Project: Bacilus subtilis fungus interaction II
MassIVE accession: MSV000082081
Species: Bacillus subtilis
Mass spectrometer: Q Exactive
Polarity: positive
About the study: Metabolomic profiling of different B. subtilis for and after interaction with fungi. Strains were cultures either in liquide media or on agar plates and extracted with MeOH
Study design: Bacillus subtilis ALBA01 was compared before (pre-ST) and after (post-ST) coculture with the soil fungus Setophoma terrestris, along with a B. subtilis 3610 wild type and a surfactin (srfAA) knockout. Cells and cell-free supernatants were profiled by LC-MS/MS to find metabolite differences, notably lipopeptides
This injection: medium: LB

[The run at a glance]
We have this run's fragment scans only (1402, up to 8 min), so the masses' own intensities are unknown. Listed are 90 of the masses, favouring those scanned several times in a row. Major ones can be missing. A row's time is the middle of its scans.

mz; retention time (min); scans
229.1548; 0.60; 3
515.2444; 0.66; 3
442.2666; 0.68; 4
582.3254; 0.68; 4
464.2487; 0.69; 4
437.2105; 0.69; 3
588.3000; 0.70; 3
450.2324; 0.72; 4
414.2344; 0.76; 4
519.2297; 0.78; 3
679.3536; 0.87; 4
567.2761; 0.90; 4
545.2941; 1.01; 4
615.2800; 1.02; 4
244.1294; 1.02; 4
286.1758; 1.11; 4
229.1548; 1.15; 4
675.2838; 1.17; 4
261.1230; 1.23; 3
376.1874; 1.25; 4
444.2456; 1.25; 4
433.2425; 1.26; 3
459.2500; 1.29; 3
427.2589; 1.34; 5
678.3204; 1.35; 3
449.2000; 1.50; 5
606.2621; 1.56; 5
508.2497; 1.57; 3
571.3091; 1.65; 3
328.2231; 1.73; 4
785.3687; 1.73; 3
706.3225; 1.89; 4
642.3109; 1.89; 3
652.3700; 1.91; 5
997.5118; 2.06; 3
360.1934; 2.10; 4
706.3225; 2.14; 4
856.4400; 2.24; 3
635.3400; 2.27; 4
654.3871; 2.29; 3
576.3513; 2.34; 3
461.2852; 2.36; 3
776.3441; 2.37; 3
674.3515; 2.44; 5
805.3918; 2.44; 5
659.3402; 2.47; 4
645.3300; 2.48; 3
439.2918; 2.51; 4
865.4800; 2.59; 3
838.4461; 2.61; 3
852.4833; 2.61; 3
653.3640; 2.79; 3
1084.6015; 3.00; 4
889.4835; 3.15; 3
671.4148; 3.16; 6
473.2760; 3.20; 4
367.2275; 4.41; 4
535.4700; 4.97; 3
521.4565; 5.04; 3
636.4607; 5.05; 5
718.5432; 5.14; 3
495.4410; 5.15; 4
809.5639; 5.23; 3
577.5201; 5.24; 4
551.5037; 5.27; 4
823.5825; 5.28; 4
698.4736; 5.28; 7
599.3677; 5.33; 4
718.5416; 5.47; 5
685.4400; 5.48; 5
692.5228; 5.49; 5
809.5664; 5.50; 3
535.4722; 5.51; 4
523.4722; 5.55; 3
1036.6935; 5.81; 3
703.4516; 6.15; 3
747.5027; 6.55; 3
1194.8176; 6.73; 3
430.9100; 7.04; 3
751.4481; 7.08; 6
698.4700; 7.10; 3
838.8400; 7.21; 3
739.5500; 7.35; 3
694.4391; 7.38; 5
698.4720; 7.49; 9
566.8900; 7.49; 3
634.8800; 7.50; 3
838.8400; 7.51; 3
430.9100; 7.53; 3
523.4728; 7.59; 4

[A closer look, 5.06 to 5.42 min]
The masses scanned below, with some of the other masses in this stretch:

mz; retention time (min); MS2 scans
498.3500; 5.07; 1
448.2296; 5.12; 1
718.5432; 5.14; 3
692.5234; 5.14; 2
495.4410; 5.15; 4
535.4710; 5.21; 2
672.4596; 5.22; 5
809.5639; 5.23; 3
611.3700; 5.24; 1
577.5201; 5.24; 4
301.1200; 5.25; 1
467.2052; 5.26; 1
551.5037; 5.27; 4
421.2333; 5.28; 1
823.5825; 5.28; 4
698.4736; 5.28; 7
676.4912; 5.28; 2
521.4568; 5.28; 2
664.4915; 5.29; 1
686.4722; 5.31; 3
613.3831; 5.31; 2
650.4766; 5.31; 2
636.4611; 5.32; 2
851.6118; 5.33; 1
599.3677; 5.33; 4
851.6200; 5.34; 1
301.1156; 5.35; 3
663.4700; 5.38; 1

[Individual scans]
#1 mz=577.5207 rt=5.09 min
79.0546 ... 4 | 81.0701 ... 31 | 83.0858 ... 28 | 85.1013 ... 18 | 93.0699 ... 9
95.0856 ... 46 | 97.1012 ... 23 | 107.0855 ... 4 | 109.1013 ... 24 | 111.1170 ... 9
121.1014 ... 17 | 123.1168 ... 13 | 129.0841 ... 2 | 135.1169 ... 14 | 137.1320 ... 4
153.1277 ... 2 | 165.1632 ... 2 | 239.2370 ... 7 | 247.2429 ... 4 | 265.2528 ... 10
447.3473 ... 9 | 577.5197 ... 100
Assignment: The ion is C37H69O4+. Class: Glycerolipids.
Annotated peaks: 577.5197: precursor; 265.2528: C18H33O+; 247.2429: C18H31+; 239.2370: C16H31O+; 165.1632: C12H21+; 153.1277: C10H17O+; 137.1320: C10H17+; 135.1169: C10H15+; 123.1168: C9H15+; 121.1014: C9H13+; 111.1170: C8H15+; 109.1013: C8H13+; 107.0855: C8H11+; 97.1012: C7H13+; 95.0856: C7H11+; 93.0699: C7H9+; 85.1013: C6H13+; 83.0858: C6H11+; 81.0701: C6H9+; 79.0546: C6H7+

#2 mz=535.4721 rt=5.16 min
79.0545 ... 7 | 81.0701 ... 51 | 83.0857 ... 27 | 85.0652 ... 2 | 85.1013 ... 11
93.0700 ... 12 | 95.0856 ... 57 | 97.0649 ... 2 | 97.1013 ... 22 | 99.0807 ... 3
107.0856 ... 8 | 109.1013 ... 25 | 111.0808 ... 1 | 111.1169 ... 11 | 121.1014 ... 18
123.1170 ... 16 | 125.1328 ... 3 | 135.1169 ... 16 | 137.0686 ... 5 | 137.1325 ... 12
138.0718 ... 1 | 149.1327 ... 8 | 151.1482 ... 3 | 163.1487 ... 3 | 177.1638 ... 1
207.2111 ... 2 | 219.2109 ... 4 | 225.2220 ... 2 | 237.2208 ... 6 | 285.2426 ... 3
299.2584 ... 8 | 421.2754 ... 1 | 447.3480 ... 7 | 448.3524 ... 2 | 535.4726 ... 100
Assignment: Tentative composition C34H63O4+.
Annotated peaks: 535.4726: precursor; 299.2584: C18H35O3+; 285.2426: C17H33O3+; 237.2208: C16H29O+; 219.2109: C16H27+; 163.1487: C12H19+; 151.1482: C11H19+; 149.1327: C11H17+; 137.1325: C10H17+; 135.1169: C10H15+; 125.1328: C9H17+; 123.1170: C9H15+; 121.1014: C9H13+; 111.1169: C8H15+; 109.1013: C8H13+; 107.0856: C8H11+; 99.0807: C6H11O+; 97.1013: C7H13+; 95.0856: C7H11+; 93.0700: C7H9+; 85.1013: C6H13+; 83.0857: C6H11+; 81.0701: C6H9+; 79.0545: C6H7+

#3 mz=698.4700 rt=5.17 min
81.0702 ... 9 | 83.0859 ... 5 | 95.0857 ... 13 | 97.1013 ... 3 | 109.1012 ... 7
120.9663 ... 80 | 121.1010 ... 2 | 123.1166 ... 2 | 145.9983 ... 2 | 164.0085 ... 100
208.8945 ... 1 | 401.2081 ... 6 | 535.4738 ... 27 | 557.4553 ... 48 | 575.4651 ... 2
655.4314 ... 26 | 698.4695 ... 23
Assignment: C36H70NNaO8P+; most likely C36H70NO8P as [M+Na]+. No structure assigned. Class: Glycerophospholipids.
Annotated peaks: 698.4695: precursor; 655.4314: C34H65NaO8P+ loss of C2H5N; 557.4553: C34H62NaO4+ loss of C2H8NO4P; 535.4738: C34H63O4+ loss of C2H7NNaO4P; 164.0085: C2H8NNaO4P+; 109.1012: C8H13+; 95.0857: C7H11+; 83.0859: C6H11+; 81.0702: C6H9+

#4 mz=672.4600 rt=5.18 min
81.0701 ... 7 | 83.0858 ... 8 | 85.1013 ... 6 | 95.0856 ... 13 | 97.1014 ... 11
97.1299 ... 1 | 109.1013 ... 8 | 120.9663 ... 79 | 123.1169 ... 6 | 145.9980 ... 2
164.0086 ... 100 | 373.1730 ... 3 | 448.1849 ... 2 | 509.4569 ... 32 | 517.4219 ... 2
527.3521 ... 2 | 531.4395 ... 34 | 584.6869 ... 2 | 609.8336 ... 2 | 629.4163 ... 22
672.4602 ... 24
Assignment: [M+Na]+ of PE 29:0, C34H68NO8P.
Annotated peaks: 672.4602: precursor; 629.4163: C32H63NaO8P+ loss of C2H5N; 531.4395: C32H60NaO4+ loss of C2H8NO4P; 164.0086: C2H8NNaO4P+; 123.1169: C9H15+; 109.1013: C8H13+; 97.1014: C7H13+; 95.0856: C7H11+; 85.1013: C6H13+; 83.0858: C6H11+; 81.0701: C6H9+

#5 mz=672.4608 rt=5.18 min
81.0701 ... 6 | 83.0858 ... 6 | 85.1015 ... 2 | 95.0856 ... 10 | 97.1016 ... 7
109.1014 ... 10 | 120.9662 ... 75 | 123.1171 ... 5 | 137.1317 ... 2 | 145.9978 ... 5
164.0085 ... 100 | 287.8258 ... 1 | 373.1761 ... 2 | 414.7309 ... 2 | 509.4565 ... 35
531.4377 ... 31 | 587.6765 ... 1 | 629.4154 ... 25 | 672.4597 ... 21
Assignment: [M+Na]+ of PE 29:0, C34H68NO8P.
Annotated peaks: 672.4597: precursor; 629.4154: C32H63NaO8P+ loss of C2H5N; 531.4377: C32H60NaO4+ loss of C2H8NO4P; 164.0085: C2H8NNaO4P+; 145.9978: C2H6NNaO3P+; 123.1171: C9H15+; 109.1014: C8H13+; 97.1016: C7H13+; 95.0856: C7H11+; 83.0858: C6H11+; 81.0701: C6H9+

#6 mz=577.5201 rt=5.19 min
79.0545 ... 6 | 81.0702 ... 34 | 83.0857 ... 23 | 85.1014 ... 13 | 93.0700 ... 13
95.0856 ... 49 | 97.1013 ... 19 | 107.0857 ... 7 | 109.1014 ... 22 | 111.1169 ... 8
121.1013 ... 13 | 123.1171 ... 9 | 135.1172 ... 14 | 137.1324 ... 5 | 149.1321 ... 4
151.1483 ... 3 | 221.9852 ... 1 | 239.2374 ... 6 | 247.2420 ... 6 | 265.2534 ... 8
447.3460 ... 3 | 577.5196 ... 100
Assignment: The ion is C37H69O4+. Class: Glycerolipids.
Annotated peaks: 577.5196: precursor; 265.2534: C18H33O+; 247.2420: C18H31+; 239.2374: C16H31O+; 151.1483: C11H19+; 149.1321: C11H17+; 137.1324: C10H17+; 135.1172: C10H15+; 123.1171: C9H15+; 121.1013: C9H13+; 111.1169: C8H15+; 109.1014: C8H13+; 107.0857: C8H11+; 97.1013: C7H13+; 95.0856: C7H11+; 93.0700: C7H9+; 85.1014: C6H13+; 83.0857: C6H11+; 81.0702: C6H9+; 79.0545: C6H7+

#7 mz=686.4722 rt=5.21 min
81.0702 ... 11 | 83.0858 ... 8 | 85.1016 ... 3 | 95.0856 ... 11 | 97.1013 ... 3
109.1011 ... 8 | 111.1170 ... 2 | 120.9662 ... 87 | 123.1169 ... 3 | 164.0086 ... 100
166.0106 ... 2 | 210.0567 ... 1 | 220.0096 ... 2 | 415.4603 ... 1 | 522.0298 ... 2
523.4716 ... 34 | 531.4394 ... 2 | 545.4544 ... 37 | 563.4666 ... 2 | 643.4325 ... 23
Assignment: C35H70NNaO8P+; most likely C35H70NO8P as [M+Na]+. No structure assigned. Class: Glycerophospholipids.
Annotated peaks: 643.4325: C33H65NaO8P+ loss of C2H5N; 545.4544: C33H62NaO4+ loss of C2H8NO4P; 164.0086: C2H8NNaO4P+; 109.1011: C8H13+; 95.0856: C7H11+; 83.0858: C6H11+; 81.0702: C6H9+

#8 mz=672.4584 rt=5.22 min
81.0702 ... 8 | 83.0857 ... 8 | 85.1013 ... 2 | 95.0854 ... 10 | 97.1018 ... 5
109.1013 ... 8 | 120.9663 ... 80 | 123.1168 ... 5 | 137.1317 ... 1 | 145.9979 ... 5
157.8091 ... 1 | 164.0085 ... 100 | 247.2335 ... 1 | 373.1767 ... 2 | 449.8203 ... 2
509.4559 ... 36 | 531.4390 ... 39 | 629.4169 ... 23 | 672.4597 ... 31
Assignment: [M+Na]+ of PE 29:0, C34H68NO8P.
Annotated peaks: 672.4597: precursor; 629.4169: C32H63NaO8P+ loss of C2H5N; 531.4390: C32H60NaO4+ loss of C2H8NO4P; 164.0085: C2H8NNaO4P+; 145.9979: C2H6NNaO3P+; 123.1168: C9H15+; 109.1013: C8H13+; 97.1018: C7H13+; 95.0854: C7H11+; 83.0857: C6H11+; 81.0702: C6H9+

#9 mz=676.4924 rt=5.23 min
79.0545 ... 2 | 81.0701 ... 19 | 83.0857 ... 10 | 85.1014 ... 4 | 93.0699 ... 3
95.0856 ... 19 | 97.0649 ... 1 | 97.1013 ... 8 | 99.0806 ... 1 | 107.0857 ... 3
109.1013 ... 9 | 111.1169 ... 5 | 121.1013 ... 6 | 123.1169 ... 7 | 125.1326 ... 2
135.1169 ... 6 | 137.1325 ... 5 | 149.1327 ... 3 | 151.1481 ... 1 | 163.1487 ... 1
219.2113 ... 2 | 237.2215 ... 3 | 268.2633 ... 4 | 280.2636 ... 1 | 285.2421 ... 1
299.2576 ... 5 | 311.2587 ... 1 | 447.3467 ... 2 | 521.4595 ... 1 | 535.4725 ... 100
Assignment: PE 31:1, C36H70NO8P, [M+H]+; phosphatidylethanolamine by its class-specific fragments.
Annotated peaks: 535.4725: C34H63O4+ loss of C2H8NO4P; 299.2576: C18H35O3+; 268.2633: C17H34NO+; 137.1325: C10H17+; 135.1169: C10H15+; 123.1169: C9H15+; 121.1013: C9H13+; 111.1169: C8H15+; 109.1013: C8H13+; 97.1013: C7H13+; 95.0856: C7H11+; 83.0857: C6H11+; 81.0701: C6H9+

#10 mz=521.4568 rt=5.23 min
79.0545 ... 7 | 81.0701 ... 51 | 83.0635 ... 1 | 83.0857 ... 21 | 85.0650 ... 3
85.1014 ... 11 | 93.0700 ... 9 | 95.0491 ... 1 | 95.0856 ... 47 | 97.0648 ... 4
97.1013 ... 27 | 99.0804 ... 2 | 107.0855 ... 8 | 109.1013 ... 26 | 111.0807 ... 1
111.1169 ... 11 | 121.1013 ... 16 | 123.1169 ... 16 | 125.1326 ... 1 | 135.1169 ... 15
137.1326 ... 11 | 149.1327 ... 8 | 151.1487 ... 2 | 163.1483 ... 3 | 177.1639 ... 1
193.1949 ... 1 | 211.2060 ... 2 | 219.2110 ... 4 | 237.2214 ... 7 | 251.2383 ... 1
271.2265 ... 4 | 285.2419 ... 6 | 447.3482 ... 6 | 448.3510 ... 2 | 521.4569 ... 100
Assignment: C33H61O4+; most likely C33H62O5 as [M+H-H2O]+. No structure assigned. Class: Glycerolipids.
Annotated peaks: 521.4569: precursor; 285.2419: C17H33O3+; 271.2265: C16H31O3+; 237.2214: C16H29O+; 219.2110: C16H27+; 211.2060: C14H27O+; 163.1483: C12H19+; 149.1327: C11H17+; 137.1326: C10H17+; 135.1169: C10H15+; 123.1169: C9H15+; 121.1013: C9H13+; 111.1169: C8H15+; 109.1013: C8H13+; 107.0855: C8H11+; 99.0804: C6H11O+; 97.1013: C7H13+; 97.0648: C6H9O+; 95.0856: C7H11+; 93.0700: C7H9+; 85.1014: C6H13+; 85.0650: C5H9O+; 83.0857: C6H11+; 81.0701: C6H9+; 79.0545: C6H7+

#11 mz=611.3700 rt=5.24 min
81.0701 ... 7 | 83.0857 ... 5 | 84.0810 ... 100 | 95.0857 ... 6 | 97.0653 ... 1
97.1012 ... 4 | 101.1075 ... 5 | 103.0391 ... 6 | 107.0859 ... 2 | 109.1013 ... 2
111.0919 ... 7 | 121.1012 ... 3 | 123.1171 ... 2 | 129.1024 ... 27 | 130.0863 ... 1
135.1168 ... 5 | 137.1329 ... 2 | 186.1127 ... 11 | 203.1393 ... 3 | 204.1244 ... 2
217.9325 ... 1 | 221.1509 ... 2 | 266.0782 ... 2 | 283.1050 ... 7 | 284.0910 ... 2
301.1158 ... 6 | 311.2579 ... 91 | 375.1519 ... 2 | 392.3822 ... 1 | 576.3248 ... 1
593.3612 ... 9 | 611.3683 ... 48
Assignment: C28H56N2O10P+; most likely C28H55N2O10P as [M+H]+. No structure assigned.
Annotated peaks: 611.3683: precursor; 311.2579: C19H35O3+; 283.1050: C9H20N2O6P+; 186.1127: C9H16NO3+; 135.1168: C10H15+; 129.1024: C6H13N2O+; 111.0919: C6H11N2+; 103.0391: C4H7O3+; 101.1075: C5H13N2+; 97.1012: C7H13+; 95.0857: C7H11+; 84.0810: C5H10N+; 83.0857: C6H11+; 81.0701: C6H9+
Chance of each structure for C28H55N2O10P [M+H]+: 0.08 CCCCCCC=CCCCCCCCC(=O)OCC(O)COP(=O)(O)OCC(O)COC(=O)C(N)CCCCN (in silico); 0.04 CCCCCCC=CCCCCCCCC(=O)OC(CO)COP(=O)(O)OCC(O)COC(=O)C(N)CCCCN (in silico); 0.88 none of these

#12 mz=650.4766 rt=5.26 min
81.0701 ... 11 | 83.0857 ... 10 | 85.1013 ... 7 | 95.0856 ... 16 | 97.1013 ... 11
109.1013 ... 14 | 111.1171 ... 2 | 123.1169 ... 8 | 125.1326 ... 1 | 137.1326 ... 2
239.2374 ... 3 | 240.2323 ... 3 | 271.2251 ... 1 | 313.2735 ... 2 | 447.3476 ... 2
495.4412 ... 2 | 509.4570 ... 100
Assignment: Fragments are those of a phosphatidylethanolamine. Mass fits PE 29:0, C34H68NO8P, as [M+H]+.
Annotated peaks: 509.4570: C32H61O4+ loss of C2H8NO4P; 123.1169: C9H15+; 109.1013: C8H13+; 97.1013: C7H13+; 95.0856: C7H11+; 85.1013: C6H13+; 83.0857: C6H11+; 81.0701: C6H9+

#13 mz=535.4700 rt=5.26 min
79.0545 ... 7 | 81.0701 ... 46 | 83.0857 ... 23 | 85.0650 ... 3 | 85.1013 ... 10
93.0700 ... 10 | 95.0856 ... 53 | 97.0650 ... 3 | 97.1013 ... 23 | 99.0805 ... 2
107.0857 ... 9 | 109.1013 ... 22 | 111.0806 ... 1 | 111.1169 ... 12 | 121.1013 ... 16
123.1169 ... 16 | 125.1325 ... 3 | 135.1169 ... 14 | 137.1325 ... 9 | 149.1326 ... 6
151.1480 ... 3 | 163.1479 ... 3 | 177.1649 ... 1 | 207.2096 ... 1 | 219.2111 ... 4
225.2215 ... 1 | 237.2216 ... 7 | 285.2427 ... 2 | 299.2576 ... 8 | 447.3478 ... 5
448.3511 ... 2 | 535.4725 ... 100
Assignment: Tentative composition C34H63O4+.
Annotated peaks: 535.4725: precursor; 299.2576: C18H35O3+; 285.2427: C17H33O3+; 237.2216: C16H29O+; 219.2111: C16H27+; 163.1479: C12H19+; 151.1480: C11H19+; 149.1326: C11H17+; 137.1325: C10H17+; 135.1169: C10H15+; 125.1325: C9H17+; 123.1169: C9H15+; 121.1013: C9H13+; 111.1169: C8H15+; 109.1013: C8H13+; 107.0857: C8H11+; 99.0805: C6H11O+; 97.1013: C7H13+; 97.0650: C6H9O+; 95.0856: C7H11+; 93.0700: C7H9+; 85.1013: C6H13+; 85.0650: C5H9O+; 83.0857: C6H11+; 81.0701: C6H9+; 79.0545: C6H7+

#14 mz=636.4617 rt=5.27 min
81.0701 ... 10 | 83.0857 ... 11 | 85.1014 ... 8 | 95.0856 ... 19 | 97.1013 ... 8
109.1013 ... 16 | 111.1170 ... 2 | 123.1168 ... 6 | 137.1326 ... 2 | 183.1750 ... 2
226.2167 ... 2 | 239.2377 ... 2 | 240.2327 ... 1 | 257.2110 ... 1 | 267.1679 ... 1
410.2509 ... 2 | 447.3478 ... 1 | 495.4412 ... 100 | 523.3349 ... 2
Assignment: phosphatidylethanolamine; PE 28:0; C33H66NO8P; [M+H]+. Only the total of carbons and double bonds is known.
Annotated peaks: 495.4412: C31H59O4+ loss of C2H8NO4P; 123.1168: C9H15+; 109.1013: C8H13+; 97.1013: C7H13+; 95.0856: C7H11+; 85.1014: C6H13+; 83.0857: C6H11+; 81.0701: C6H9+

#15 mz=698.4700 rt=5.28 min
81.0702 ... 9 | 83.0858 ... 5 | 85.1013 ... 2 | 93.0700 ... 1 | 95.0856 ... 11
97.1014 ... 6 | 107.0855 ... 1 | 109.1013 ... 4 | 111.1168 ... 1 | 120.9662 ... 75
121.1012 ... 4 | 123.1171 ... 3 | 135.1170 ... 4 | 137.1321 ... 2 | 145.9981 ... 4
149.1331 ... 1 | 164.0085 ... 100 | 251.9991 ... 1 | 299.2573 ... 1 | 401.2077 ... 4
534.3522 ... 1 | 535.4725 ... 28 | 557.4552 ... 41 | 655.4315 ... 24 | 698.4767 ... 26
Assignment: C36H70NNaO8P+; most likely C36H70NO8P as [M+Na]+. No structure assigned. Class: Glycerophospholipids.
Annotated peaks: 698.4767: precursor; 655.4315: C34H65NaO8P+ loss of C2H5N; 557.4552: C34H62NaO4+ loss of C2H8NO4P; 164.0085: C2H8NNaO4P+; 121.1012: C9H13+; 109.1013: C8H13+; 97.1014: C7H13+; 95.0856: C7H11+; 83.0858: C6H11+; 81.0702: C6H9+

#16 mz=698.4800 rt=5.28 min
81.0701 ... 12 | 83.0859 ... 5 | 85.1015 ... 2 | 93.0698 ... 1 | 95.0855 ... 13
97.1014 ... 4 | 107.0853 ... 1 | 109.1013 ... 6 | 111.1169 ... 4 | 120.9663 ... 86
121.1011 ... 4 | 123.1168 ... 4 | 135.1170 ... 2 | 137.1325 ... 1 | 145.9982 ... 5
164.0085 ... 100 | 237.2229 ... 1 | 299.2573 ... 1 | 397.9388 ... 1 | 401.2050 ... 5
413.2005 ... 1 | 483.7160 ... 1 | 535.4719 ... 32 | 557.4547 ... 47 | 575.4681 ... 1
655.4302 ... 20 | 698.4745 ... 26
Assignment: Formula only (level 4): C33H64F3N9O, [M+K]+.
Annotated peaks: 698.4745: precursor; 655.4302: C30H57F3KN9O+•; 535.4719: C30H64KN4O+ loss of C3F3N5; 401.2050: C16H29F3KN6+; 120.9663: C2HF3K+; 109.1013: C8H13+; 97.1014: C7H13+; 95.0855: C7H11+; 83.0859: C6H11+; 81.0701: C6H9+

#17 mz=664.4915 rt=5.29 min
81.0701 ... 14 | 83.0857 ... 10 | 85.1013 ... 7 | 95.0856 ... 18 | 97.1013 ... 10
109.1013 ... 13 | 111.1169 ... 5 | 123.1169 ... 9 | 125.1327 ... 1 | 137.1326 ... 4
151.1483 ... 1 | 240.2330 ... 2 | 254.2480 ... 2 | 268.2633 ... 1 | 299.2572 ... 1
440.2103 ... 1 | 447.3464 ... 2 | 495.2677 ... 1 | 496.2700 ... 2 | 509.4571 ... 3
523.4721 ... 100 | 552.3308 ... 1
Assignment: PE 30:0, C35H70NO8P, [M+H]+; phosphatidylethanolamine by its class-specific fragments.
Annotated peaks: 523.4721: C33H63O4+ loss of C2H8NO4P; 123.1169: C9H15+; 111.1169: C8H15+; 109.1013: C8H13+; 97.1013: C7H13+; 95.0856: C7H11+; 85.1013: C6H13+; 83.0857: C6H11+; 81.0701: C6H9+

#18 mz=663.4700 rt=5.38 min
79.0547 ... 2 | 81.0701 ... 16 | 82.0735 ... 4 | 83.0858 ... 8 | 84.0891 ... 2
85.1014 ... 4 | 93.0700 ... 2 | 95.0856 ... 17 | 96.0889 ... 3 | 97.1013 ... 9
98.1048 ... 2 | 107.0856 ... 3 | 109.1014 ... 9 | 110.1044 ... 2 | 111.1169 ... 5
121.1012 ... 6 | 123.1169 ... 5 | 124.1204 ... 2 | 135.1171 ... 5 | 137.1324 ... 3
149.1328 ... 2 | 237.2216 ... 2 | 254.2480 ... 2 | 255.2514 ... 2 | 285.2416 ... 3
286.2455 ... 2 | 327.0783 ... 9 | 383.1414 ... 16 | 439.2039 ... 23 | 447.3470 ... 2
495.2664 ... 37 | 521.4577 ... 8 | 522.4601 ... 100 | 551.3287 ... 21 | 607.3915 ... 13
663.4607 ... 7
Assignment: Fragments with one fitting formula: 123.1169 C9H15+, 121.1012 C9H13+, 109.1014 C8H13+, 97.1013 C7H13+, 95.0856 C7H11+, 83.0858 C6H11+, 81.0701 C6H9+.

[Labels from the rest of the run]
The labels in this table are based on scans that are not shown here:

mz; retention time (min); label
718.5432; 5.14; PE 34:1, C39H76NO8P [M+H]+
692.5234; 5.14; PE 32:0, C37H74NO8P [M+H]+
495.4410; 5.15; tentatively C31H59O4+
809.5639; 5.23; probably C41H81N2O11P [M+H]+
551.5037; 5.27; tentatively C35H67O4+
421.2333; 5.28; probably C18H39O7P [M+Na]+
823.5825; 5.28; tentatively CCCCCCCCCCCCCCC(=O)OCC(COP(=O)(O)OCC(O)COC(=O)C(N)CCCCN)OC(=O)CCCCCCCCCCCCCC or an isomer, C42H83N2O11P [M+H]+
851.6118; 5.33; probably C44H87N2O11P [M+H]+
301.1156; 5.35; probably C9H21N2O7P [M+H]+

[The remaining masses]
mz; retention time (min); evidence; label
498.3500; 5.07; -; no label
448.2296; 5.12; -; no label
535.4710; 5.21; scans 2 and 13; tentatively C34H63O4+
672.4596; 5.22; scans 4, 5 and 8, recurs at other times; PE 29:0, C34H68NO8P [M+Na]+ (perhaps background, or a peak's tail)
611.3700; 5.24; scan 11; probably C28H55N2O10P [M+H]+
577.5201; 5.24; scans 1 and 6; C37H69O4+
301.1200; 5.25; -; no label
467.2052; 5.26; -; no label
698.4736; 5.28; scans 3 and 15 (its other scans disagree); probably C36H70NO8P [M+Na]+
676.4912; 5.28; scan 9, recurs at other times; PE 31:1, C36H70NO8P [M+H]+ (perhaps background, or a peak's tail)
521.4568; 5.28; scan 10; probably C33H62O5 [M+H-H2O]+
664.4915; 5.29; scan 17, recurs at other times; PE 30:0, C35H70NO8P [M+H]+ (perhaps background, or a peak's tail)
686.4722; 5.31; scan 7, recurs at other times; probably C35H70NO8P [M+Na]+ (perhaps background, or a peak's tail)
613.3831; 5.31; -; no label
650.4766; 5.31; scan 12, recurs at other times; PE 29:0, C34H68NO8P [M+H]+ (perhaps background, or a peak's tail)
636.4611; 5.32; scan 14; PE 28:0, C33H66NO8P [M+H]+
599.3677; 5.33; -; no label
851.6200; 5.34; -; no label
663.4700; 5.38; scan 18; no label